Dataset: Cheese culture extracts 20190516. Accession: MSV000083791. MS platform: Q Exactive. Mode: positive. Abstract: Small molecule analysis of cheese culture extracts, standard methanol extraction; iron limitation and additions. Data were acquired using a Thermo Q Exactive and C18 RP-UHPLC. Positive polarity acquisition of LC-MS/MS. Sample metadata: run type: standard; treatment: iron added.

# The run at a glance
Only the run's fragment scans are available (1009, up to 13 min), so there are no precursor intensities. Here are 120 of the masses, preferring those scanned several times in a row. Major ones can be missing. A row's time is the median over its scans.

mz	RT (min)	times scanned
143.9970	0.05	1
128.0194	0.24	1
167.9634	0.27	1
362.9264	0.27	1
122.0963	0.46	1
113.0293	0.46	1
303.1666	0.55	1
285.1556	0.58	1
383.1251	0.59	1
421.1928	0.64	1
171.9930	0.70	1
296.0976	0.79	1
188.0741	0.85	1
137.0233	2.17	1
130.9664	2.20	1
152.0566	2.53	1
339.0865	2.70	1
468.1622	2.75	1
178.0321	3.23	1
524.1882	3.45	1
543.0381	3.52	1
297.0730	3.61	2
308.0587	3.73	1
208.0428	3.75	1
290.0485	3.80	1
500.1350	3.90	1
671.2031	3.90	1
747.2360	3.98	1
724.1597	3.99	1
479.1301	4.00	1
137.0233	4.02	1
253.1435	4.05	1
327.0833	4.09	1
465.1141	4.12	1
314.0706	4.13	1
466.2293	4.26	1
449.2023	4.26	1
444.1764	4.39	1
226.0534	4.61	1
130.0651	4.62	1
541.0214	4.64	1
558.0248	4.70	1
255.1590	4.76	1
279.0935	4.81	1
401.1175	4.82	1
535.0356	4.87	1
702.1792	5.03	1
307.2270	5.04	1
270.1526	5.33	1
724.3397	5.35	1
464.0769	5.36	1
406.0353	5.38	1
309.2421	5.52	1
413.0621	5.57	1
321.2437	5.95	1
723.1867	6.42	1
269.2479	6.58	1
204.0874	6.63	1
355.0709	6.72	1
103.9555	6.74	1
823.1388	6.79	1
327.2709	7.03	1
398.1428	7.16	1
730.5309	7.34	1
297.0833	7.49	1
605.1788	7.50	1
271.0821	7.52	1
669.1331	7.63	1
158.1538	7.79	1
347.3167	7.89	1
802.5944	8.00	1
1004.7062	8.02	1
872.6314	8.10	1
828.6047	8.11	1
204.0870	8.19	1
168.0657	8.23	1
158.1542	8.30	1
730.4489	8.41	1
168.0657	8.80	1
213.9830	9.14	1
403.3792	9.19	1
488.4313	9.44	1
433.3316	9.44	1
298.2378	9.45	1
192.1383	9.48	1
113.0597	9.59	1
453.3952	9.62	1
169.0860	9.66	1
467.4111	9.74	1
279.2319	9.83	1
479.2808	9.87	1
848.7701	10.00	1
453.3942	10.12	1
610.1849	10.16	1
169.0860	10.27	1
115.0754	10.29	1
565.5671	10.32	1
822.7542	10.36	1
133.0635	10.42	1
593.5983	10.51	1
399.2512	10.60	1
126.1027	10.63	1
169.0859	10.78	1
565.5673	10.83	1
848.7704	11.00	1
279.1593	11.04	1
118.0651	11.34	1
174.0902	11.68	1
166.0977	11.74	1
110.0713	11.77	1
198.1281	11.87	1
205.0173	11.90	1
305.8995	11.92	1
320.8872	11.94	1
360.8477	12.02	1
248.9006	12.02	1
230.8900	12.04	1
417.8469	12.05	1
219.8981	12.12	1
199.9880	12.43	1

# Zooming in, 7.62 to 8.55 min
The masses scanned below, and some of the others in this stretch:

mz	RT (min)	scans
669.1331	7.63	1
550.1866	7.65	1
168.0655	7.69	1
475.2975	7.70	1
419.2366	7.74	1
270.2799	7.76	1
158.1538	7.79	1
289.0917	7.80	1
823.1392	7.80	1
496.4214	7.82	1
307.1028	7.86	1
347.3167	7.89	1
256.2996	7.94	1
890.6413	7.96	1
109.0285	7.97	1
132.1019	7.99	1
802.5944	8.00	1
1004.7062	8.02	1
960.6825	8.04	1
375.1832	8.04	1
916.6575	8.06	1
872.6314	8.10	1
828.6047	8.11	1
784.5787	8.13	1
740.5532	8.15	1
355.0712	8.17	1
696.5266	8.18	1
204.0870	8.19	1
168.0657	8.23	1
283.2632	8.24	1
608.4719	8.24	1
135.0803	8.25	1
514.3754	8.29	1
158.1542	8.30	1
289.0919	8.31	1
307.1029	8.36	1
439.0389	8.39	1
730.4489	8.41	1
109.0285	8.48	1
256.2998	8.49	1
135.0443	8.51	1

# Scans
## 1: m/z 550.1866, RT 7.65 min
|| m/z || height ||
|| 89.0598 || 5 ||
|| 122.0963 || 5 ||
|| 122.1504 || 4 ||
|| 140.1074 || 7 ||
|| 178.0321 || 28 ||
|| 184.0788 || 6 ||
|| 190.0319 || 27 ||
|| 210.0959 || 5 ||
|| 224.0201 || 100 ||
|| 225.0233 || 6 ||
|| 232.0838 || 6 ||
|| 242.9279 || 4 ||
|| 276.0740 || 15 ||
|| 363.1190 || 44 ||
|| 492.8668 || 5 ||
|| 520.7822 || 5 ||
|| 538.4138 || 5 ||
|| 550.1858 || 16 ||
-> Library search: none. No formula scored well. By mass alone: 140.1074 C8H14NO+, 122.0963 C8H12N+, 89.0598 C4H9O2+.

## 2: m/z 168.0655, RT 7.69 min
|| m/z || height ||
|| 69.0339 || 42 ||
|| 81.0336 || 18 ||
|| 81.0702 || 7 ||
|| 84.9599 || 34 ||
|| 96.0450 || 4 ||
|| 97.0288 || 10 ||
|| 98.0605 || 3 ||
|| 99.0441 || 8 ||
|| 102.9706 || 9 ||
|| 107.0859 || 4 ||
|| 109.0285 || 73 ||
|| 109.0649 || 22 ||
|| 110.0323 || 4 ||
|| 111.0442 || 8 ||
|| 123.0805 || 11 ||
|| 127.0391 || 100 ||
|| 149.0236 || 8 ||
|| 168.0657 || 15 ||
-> Peaks explained: 127.0391 C6H7O3+, 109.0285 C6H5O2+. Composition C8H10NO3+; not identified further. Confidence 0.97.

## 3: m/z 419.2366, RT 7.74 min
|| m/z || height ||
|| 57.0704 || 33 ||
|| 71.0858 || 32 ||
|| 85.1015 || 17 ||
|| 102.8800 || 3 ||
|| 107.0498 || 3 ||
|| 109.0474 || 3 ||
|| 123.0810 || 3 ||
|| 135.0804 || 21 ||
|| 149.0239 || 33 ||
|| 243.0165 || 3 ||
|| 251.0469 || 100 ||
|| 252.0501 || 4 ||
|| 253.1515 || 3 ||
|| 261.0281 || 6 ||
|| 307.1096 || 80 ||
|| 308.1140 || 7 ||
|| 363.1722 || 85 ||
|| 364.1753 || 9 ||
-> Peaks explained: 363.1722 C20H28O4P+, 251.0469 C12H12O4P+. C24H36O4P+; most likely C24H35O4P as [M+H]+. No structure assigned. Confidence 0.94. Likely class: Organic phosphoric acids and derivatives.
Possible structures for C24H35O4P [M+H]+ (probability): CC(C)(C)c1ccc(OP(=O)(O)Oc2ccccc2C(C)(C)C)c(C(C)(C)C)c1 (22%) | CC(C)(C)c1ccc(OP(=O)(O)Oc2ccc(C(C)(C)C)cc2C(C)(C)C)cc1 (in silico) (5%) | something else (73%)

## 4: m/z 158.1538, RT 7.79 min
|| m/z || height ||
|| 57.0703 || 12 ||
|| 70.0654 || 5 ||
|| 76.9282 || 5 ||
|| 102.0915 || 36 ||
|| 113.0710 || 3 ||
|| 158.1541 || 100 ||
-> Peaks explained: 102.0915 C5H12NO+, 57.0703 C4H9+. C9H20NO+; most likely C9H19NO as [M+H]+. No structure assigned. Confidence 0.90.

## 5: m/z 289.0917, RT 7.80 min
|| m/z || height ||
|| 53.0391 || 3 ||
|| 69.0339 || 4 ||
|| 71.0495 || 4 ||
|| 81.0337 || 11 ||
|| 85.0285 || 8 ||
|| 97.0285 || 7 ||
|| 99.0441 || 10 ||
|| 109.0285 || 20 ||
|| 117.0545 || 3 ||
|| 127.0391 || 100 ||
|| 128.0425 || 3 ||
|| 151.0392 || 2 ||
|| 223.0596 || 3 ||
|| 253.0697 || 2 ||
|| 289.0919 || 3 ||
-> Assigned product ions: 127.0391 C6H7O3+, 109.0285 C6H5O2+, 99.0441 C5H7O2+, 81.0337 C5H5O+. Composition C12H17O8+; not identified further. Confidence 1.00.

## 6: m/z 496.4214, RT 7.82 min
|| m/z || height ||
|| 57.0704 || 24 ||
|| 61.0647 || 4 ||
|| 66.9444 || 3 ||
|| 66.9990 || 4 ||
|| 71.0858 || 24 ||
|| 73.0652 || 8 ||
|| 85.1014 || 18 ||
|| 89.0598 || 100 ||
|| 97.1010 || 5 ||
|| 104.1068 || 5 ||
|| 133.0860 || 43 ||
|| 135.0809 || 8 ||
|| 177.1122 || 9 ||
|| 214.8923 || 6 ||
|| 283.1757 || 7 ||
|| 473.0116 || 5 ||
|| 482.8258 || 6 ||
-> Peaks explained: 283.1757 C12H27O7+, 135.0809 C9H11O+, 85.1014 C6H13+, 73.0652 C4H9O+, 71.0858 C5H11+, 57.0704 C4H9+. C26H58NO7+; most likely C26H54O7 as [M+NH4]+. No structure assigned. Confidence 0.97. Likely class: Organooxygen compounds.
Possible structures for C26H54O7 [M+NH4]+ (probability): 3,6,9,12,15,18-Hexaoxadotriacontan-1-ol, CCCCCCCCCCCCCCOCCOCCOCCOCCOCCOCCO (56%) | something else (44%)

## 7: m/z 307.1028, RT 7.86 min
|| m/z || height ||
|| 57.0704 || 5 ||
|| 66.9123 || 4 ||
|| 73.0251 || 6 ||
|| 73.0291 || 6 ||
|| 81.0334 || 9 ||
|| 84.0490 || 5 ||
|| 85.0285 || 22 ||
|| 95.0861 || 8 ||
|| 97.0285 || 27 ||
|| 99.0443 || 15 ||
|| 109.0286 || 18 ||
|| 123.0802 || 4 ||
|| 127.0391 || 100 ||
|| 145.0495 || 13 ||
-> Fragments: 127.0391 C6H7O3+, 97.0285 C5H5O2+. Composition C12H19O9+; not identified further. Confidence 1.00.

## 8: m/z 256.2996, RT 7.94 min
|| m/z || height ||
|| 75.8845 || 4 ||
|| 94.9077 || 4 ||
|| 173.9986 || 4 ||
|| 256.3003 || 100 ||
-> Tentative composition C17H38N+.

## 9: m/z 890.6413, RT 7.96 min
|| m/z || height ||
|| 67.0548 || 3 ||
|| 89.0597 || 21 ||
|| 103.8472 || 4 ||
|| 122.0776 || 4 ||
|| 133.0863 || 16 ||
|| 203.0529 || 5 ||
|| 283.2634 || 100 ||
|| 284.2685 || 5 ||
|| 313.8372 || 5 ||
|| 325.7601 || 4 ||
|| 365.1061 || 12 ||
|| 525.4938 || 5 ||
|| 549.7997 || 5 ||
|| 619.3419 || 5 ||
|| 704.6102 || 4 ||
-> Assigned product ions: 283.2634 C18H35O2+, 133.0863 C6H13O3+, 89.0597 C4H9O2+. Likely CCCCCCCCCCCCCCCC(=O)OCCOCCOCCOCCOCCOCCOCCOCCOCCOCCOCCOCCOCCOCCO or a close isomer (C44H88O16, [M+NH4]+). Confidence 0.71.

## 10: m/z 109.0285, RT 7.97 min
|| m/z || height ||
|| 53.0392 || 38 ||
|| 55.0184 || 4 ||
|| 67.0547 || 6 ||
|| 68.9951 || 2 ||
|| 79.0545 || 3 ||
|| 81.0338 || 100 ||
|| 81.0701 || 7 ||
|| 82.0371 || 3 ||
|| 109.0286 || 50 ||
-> Fragment formulas: 81.0338 C5H5O+, 53.0392 C4H5+. Composition C6H5O2+; not identified further. Confidence 1.00.
Possible structures (probability): 1,4-benzoquinone, O=C1C=CC(=O)C=C1 as [M+H]+ (27%) | 5-Hydroxymethyl-2-furancarboxaldehyde, O=Cc1ccc(CO)o1 as [M+H-H2O]+ (10%) | 1,2-Benzoquinone, O=C1C=CC=CC1=O as [M+H]+ (6%) | something else (57%)

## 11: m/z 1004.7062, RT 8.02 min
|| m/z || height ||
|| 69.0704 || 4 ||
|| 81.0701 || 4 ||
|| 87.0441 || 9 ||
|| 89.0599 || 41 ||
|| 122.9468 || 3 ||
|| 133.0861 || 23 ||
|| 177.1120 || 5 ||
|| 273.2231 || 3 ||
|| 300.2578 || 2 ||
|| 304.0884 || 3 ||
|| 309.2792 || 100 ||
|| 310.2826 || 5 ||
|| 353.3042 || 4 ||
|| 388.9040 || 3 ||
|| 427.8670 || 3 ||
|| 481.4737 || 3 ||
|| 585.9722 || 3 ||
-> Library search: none. No formula scored well. By mass alone: 133.0861 C6H13O3+, 89.0599 C4H9O2+, 87.0441 C4H7O2+. Possible markers: 133.0861 (polyethylene glycol unit), 89.0599 (polyethylene glycol unit).

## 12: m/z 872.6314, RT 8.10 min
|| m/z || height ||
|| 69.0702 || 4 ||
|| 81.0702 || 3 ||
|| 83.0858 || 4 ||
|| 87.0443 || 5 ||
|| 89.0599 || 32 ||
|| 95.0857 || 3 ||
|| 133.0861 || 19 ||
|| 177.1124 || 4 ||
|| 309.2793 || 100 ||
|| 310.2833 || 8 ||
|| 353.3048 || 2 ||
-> Assigned product ions: 309.2793 C20H37O2+, 133.0861 C6H13O3+, 89.0599 C4H9O2+. C44H90NO15+; most likely C44H86O15 as [M+NH4]+. No structure assigned. Confidence 0.92.
Possible structures for C44H86O15 [M+NH4]+ (probability): CCCCCCCCC=CCCCCCCCC(=O)OCCOCCOCCOCCOCCOCCOCCOCCOCCOCCOCCOCCOCCO (in silico) (20%) | something else (80%)

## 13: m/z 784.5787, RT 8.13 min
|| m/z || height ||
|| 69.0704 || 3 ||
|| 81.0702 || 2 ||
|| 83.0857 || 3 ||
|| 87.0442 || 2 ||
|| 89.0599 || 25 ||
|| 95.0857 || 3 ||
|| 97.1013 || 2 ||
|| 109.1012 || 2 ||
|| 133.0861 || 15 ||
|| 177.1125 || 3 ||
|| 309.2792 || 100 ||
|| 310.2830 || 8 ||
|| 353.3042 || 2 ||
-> Assigned ions: 309.2792 C20H37O2+, 133.0861 C6H13O3+, 89.0599 C4H9O2+. C40H82NO13+; most likely C40H78O13 as [M+NH4]+. No structure assigned. Confidence 0.98.
Possible structures for C40H78O13 [M+NH4]+ (probability): CCCCCCCCC=CCCCCCCCC(=O)OCCOCCOCCOCCOCCOCCOCCOCCOCCOCCOCCO (in silico) (20%) | something else (80%)

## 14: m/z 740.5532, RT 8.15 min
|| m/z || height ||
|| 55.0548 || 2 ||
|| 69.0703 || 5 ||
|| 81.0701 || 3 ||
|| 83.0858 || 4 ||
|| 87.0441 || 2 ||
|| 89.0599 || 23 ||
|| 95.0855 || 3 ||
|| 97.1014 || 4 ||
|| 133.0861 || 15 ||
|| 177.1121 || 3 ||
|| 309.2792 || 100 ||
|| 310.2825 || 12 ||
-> C38H78NO12+; most likely C38H74O12 as [M+NH4]+. No structure assigned. Confidence 1.00. Likely class: Fatty Acyls.
Possible structures for C38H74O12 [M+NH4]+ (probability): CCCCCCCCC=CCCCCCCCC(=O)OCCOCCOCCOCCOCCOCCOCCOCCOCCOCCO (in silico) (22%) | something else (78%)

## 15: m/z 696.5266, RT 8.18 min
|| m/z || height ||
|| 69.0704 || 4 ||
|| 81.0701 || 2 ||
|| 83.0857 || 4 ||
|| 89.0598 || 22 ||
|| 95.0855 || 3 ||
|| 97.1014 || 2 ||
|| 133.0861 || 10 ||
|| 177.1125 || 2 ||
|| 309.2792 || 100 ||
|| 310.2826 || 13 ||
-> Assigned product ions: 309.2792 C20H37O2+, 133.0861 C6H13O3+, 89.0598 C4H9O2+. C36H74NO11+; most likely C36H70O11 as [M+NH4]+. No structure assigned. Confidence 0.99. Likely class: Fatty Acyls.
Possible structures for C36H70O11 [M+NH4]+ (probability): CCCCCCCCC=CCCCCCCCC(=O)OCCOCCOCCOCCOCCOCCOCCOCCOCCO (54%) | something else (46%)

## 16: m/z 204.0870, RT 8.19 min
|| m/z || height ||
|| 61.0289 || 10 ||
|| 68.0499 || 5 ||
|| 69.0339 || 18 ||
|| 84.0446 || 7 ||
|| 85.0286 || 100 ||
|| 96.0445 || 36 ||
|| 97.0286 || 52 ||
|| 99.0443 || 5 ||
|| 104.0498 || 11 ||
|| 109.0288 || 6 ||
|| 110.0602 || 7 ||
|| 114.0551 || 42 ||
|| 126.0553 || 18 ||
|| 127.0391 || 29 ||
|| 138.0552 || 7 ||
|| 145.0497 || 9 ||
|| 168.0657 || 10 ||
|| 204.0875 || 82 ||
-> Assigned ions: 97.0286 C5H5O2+, 85.0286 C4H5O2+. Composition C8H14NO5+; not identified further. Confidence 1.00.

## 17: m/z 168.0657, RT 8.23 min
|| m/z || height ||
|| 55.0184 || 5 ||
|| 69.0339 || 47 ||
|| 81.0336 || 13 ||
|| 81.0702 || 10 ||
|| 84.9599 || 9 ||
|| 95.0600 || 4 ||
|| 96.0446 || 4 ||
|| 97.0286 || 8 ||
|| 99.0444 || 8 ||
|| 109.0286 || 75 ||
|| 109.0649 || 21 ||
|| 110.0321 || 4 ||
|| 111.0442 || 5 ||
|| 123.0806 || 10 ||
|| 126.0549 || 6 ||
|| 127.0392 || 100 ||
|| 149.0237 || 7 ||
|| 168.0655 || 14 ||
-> Composition C8H10NO3+; not identified further. Confidence 0.97.

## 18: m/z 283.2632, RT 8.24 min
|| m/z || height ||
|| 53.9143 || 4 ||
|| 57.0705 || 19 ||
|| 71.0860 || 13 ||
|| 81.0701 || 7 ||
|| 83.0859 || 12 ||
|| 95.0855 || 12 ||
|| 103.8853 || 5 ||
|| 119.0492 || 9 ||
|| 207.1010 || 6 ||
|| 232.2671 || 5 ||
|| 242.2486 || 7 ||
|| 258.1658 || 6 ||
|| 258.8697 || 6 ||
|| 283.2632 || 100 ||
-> Fragment formulas: 95.0855 C7H11+, 71.0860 C5H11+, 57.0705 C4H9+. C18H35O2+; most likely C18H34O2 as [M+H]+. No structure assigned. Confidence 0.77.

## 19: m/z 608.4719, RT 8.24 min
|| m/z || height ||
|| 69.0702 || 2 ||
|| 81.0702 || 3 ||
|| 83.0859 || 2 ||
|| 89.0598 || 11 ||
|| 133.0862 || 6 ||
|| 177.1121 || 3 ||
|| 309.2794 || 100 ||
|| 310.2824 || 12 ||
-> C32H66NO9+; most likely C32H62O9 as [M+NH4]+. No structure assigned. Confidence 1.00. Likely class: Fatty Acyls.
Possible structures for C32H62O9 [M+NH4]+ (probability): CCCCCCCCC=CCCCCCCCC(=O)OCCOCCOCCOCCOCCOCCOCCO (in silico) (17%) | something else (83%)

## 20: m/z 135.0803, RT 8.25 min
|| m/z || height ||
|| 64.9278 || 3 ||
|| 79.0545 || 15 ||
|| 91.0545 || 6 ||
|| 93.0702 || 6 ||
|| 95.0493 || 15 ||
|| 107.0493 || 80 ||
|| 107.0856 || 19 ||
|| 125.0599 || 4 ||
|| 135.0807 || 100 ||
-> Composition C9H11O+; not identified further. Confidence 1.00. Likely class: Phenol ethers.

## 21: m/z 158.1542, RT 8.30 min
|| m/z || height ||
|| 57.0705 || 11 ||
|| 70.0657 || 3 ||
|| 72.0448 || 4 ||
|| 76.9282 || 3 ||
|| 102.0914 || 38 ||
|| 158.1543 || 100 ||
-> Fragment formulas: 102.0914 C5H12NO+, 72.0448 C3H6NO+, 70.0657 C4H8N+, 57.0705 C4H9+. C9H20NO+; most likely C9H19NO as [M+H]+. No structure assigned. Confidence 0.92.
Possible structures for C9H19NO [M+H]+ (probability): N,N-dibutylformamide, CCCCN(C=O)CCCC (42%) | something else (58%)

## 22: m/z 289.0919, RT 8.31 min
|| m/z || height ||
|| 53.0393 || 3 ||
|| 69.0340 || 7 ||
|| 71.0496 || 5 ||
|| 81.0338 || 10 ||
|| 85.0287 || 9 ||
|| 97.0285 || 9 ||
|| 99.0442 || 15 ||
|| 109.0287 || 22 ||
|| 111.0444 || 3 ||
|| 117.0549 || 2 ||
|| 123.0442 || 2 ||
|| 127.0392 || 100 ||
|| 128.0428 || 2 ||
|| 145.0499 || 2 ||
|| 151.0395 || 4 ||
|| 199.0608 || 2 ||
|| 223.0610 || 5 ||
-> Peaks explained: 127.0392 C6H7O3+, 109.0287 C6H5O2+, 99.0442 C5H7O2+, 81.0338 C5H5O+. Composition C12H17O8+; not identified further. Confidence 1.00.

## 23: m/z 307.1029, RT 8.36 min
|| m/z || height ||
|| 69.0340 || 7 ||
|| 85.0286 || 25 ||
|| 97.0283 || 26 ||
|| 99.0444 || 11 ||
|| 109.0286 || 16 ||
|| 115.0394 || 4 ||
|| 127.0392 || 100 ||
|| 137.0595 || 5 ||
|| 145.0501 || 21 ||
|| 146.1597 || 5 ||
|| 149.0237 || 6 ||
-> Assigned ions: 145.0501 C6H9O4+, 127.0392 C6H7O3+, 97.0283 C5H5O2+, 85.0286 C4H5O2+. Composition C12H19O9+; not identified further. Confidence 1.00.

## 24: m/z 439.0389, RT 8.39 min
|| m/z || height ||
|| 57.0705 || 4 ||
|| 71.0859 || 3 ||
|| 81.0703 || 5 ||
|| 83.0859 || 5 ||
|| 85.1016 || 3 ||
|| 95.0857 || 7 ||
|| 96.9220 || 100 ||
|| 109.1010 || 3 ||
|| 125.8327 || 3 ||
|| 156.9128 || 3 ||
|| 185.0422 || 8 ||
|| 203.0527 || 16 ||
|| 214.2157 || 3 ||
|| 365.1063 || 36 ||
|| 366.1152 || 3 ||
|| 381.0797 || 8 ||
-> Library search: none. No formula scored well. By mass alone: 95.0857 C7H11+, 83.0859 C6H11+, 81.0703 C6H9+.

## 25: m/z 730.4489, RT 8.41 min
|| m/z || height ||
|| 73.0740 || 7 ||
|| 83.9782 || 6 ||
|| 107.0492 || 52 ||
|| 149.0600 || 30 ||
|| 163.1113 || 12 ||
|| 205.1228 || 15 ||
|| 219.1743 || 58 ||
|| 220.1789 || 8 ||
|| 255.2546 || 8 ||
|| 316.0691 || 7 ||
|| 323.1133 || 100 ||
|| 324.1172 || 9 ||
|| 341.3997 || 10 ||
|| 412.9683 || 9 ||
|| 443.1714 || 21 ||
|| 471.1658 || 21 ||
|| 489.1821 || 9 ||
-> Peaks explained: 323.1133 C16H19O7+, 219.1743 C15H23O+, 149.0600 C9H9O2+, 107.0492 C7H7O+. C41H64NO10+; most likely C41H60O10 as [M+NH4]+. No structure assigned. Confidence 0.78.
Possible structures for C41H60O10 [M+NH4]+ (probability): CC(C)(C)c1cc(CCC(=O)OCC(COC=O)(COC=O)COC(=O)CCc2cc(C(C)(C)C)c(O)c(C(C)(C)C)c2)cc(C(C)(C)C)c1O (43%) | CC(C)(C)c1cc(CCC(=O)OCC(C)(C)C2OCC3(COC(C(C)(C)COC(=O)CCc4ccc(O)cc4)OC3)CO2)cc(C(C)(C)C)c1O (in silico) (5%) | something else (52%)

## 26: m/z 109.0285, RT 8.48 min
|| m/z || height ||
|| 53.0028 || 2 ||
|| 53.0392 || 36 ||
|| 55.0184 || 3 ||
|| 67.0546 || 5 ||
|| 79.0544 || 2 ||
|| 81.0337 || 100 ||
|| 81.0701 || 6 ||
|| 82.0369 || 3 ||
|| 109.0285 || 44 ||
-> Peaks explained: 81.0337 C5H5O+, 53.0392 C4H5+. Composition C6H5O2+; not identified further. Confidence 1.00.

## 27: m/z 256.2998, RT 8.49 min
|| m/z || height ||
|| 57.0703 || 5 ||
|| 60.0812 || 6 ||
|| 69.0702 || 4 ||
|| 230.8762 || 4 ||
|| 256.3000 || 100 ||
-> Assigned ions: 69.0702 C5H9+, 60.0812 C3H10N+, 57.0703 C4H9+. Composition C17H38N+; not identified further. Confidence 1.00. Likely class: Organonitrogen compounds.

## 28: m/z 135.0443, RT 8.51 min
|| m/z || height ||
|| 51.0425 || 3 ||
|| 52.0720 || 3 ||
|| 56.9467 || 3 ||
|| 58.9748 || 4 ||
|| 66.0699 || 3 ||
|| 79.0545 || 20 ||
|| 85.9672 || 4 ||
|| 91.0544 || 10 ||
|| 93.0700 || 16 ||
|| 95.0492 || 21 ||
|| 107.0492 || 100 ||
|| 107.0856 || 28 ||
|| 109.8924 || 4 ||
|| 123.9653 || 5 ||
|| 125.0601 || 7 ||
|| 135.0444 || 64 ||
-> Peaks explained: 107.0492 C7H7O+, 91.0544 C7H7+, 79.0545 C6H7+. Composition C8H7O2+; not identified further. Confidence 1.00.

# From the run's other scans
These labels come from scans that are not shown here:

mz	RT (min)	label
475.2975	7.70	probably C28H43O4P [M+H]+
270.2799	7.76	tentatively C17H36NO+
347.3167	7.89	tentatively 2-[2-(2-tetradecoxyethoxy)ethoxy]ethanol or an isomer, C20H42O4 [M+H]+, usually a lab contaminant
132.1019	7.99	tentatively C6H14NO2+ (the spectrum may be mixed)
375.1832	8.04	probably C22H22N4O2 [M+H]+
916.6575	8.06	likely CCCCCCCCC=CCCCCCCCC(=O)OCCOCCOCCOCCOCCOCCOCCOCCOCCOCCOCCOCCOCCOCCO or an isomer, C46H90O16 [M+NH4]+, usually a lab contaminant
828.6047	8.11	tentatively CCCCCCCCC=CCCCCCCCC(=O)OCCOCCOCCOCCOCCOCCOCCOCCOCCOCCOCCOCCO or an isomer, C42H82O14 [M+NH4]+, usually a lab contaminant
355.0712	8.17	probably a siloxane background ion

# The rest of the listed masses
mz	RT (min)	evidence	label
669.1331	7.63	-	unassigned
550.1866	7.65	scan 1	unassigned
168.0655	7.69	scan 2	C8H10NO3+
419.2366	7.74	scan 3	probably C24H35O4P [M+H]+
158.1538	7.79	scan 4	probably C9H19NO [M+H]+
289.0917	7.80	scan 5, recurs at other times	C12H17O8+ (perhaps background, or a peak's tail)
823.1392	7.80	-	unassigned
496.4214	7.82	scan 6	probably C26H54O7 [M+NH4]+
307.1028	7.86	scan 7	C12H19O9+
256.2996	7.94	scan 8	tentatively C17H38N+
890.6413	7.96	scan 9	likely CCCCCCCCCCCCCCCC(=O)OCCOCCOCCOCCOCCOCCOCCOCCOCCOCCOCCOCCOCCOCCO or an isomer, C44H88O16 [M+NH4]+, usually a lab contaminant
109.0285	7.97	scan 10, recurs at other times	C6H5O2+ (perhaps background, or a peak's tail)
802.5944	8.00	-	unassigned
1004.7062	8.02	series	probably an ethoxylated polymer, in a series 44.026 Da apart in neutral mass
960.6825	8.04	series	probably an ethoxylated polymer, in a series 44.026 Da apart in neutral mass
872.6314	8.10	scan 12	probably C44H86O15 [M+NH4]+, in a PEG-type series, so probably a contaminant
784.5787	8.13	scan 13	probably C40H78O13 [M+NH4]+, in a PEG-type series, so probably a contaminant
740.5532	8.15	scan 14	probably C38H74O12 [M+NH4]+, in a PEG-type series, so probably a contaminant
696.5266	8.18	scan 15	probably C36H70O11 [M+NH4]+, in a PEG-type series, so probably a contaminant
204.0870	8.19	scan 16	C8H14NO5+
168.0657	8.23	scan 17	C8H10NO3+
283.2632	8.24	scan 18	probably C18H34O2 [M+H]+
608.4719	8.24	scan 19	probably C32H62O9 [M+NH4]+
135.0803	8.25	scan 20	C9H11O+
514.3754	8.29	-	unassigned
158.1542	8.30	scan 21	probably C9H19NO [M+H]+
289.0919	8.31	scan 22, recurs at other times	C12H17O8+ (perhaps background, or a peak's tail)
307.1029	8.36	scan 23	C12H19O9+
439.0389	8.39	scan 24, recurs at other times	unassigned (perhaps background, or a peak's tail)
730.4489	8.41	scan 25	probably C41H60O10 [M+NH4]+
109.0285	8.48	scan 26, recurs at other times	C6H5O2+ (perhaps background, or a peak's tail)
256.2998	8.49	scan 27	C17H38N+
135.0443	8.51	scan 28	C8H7O2+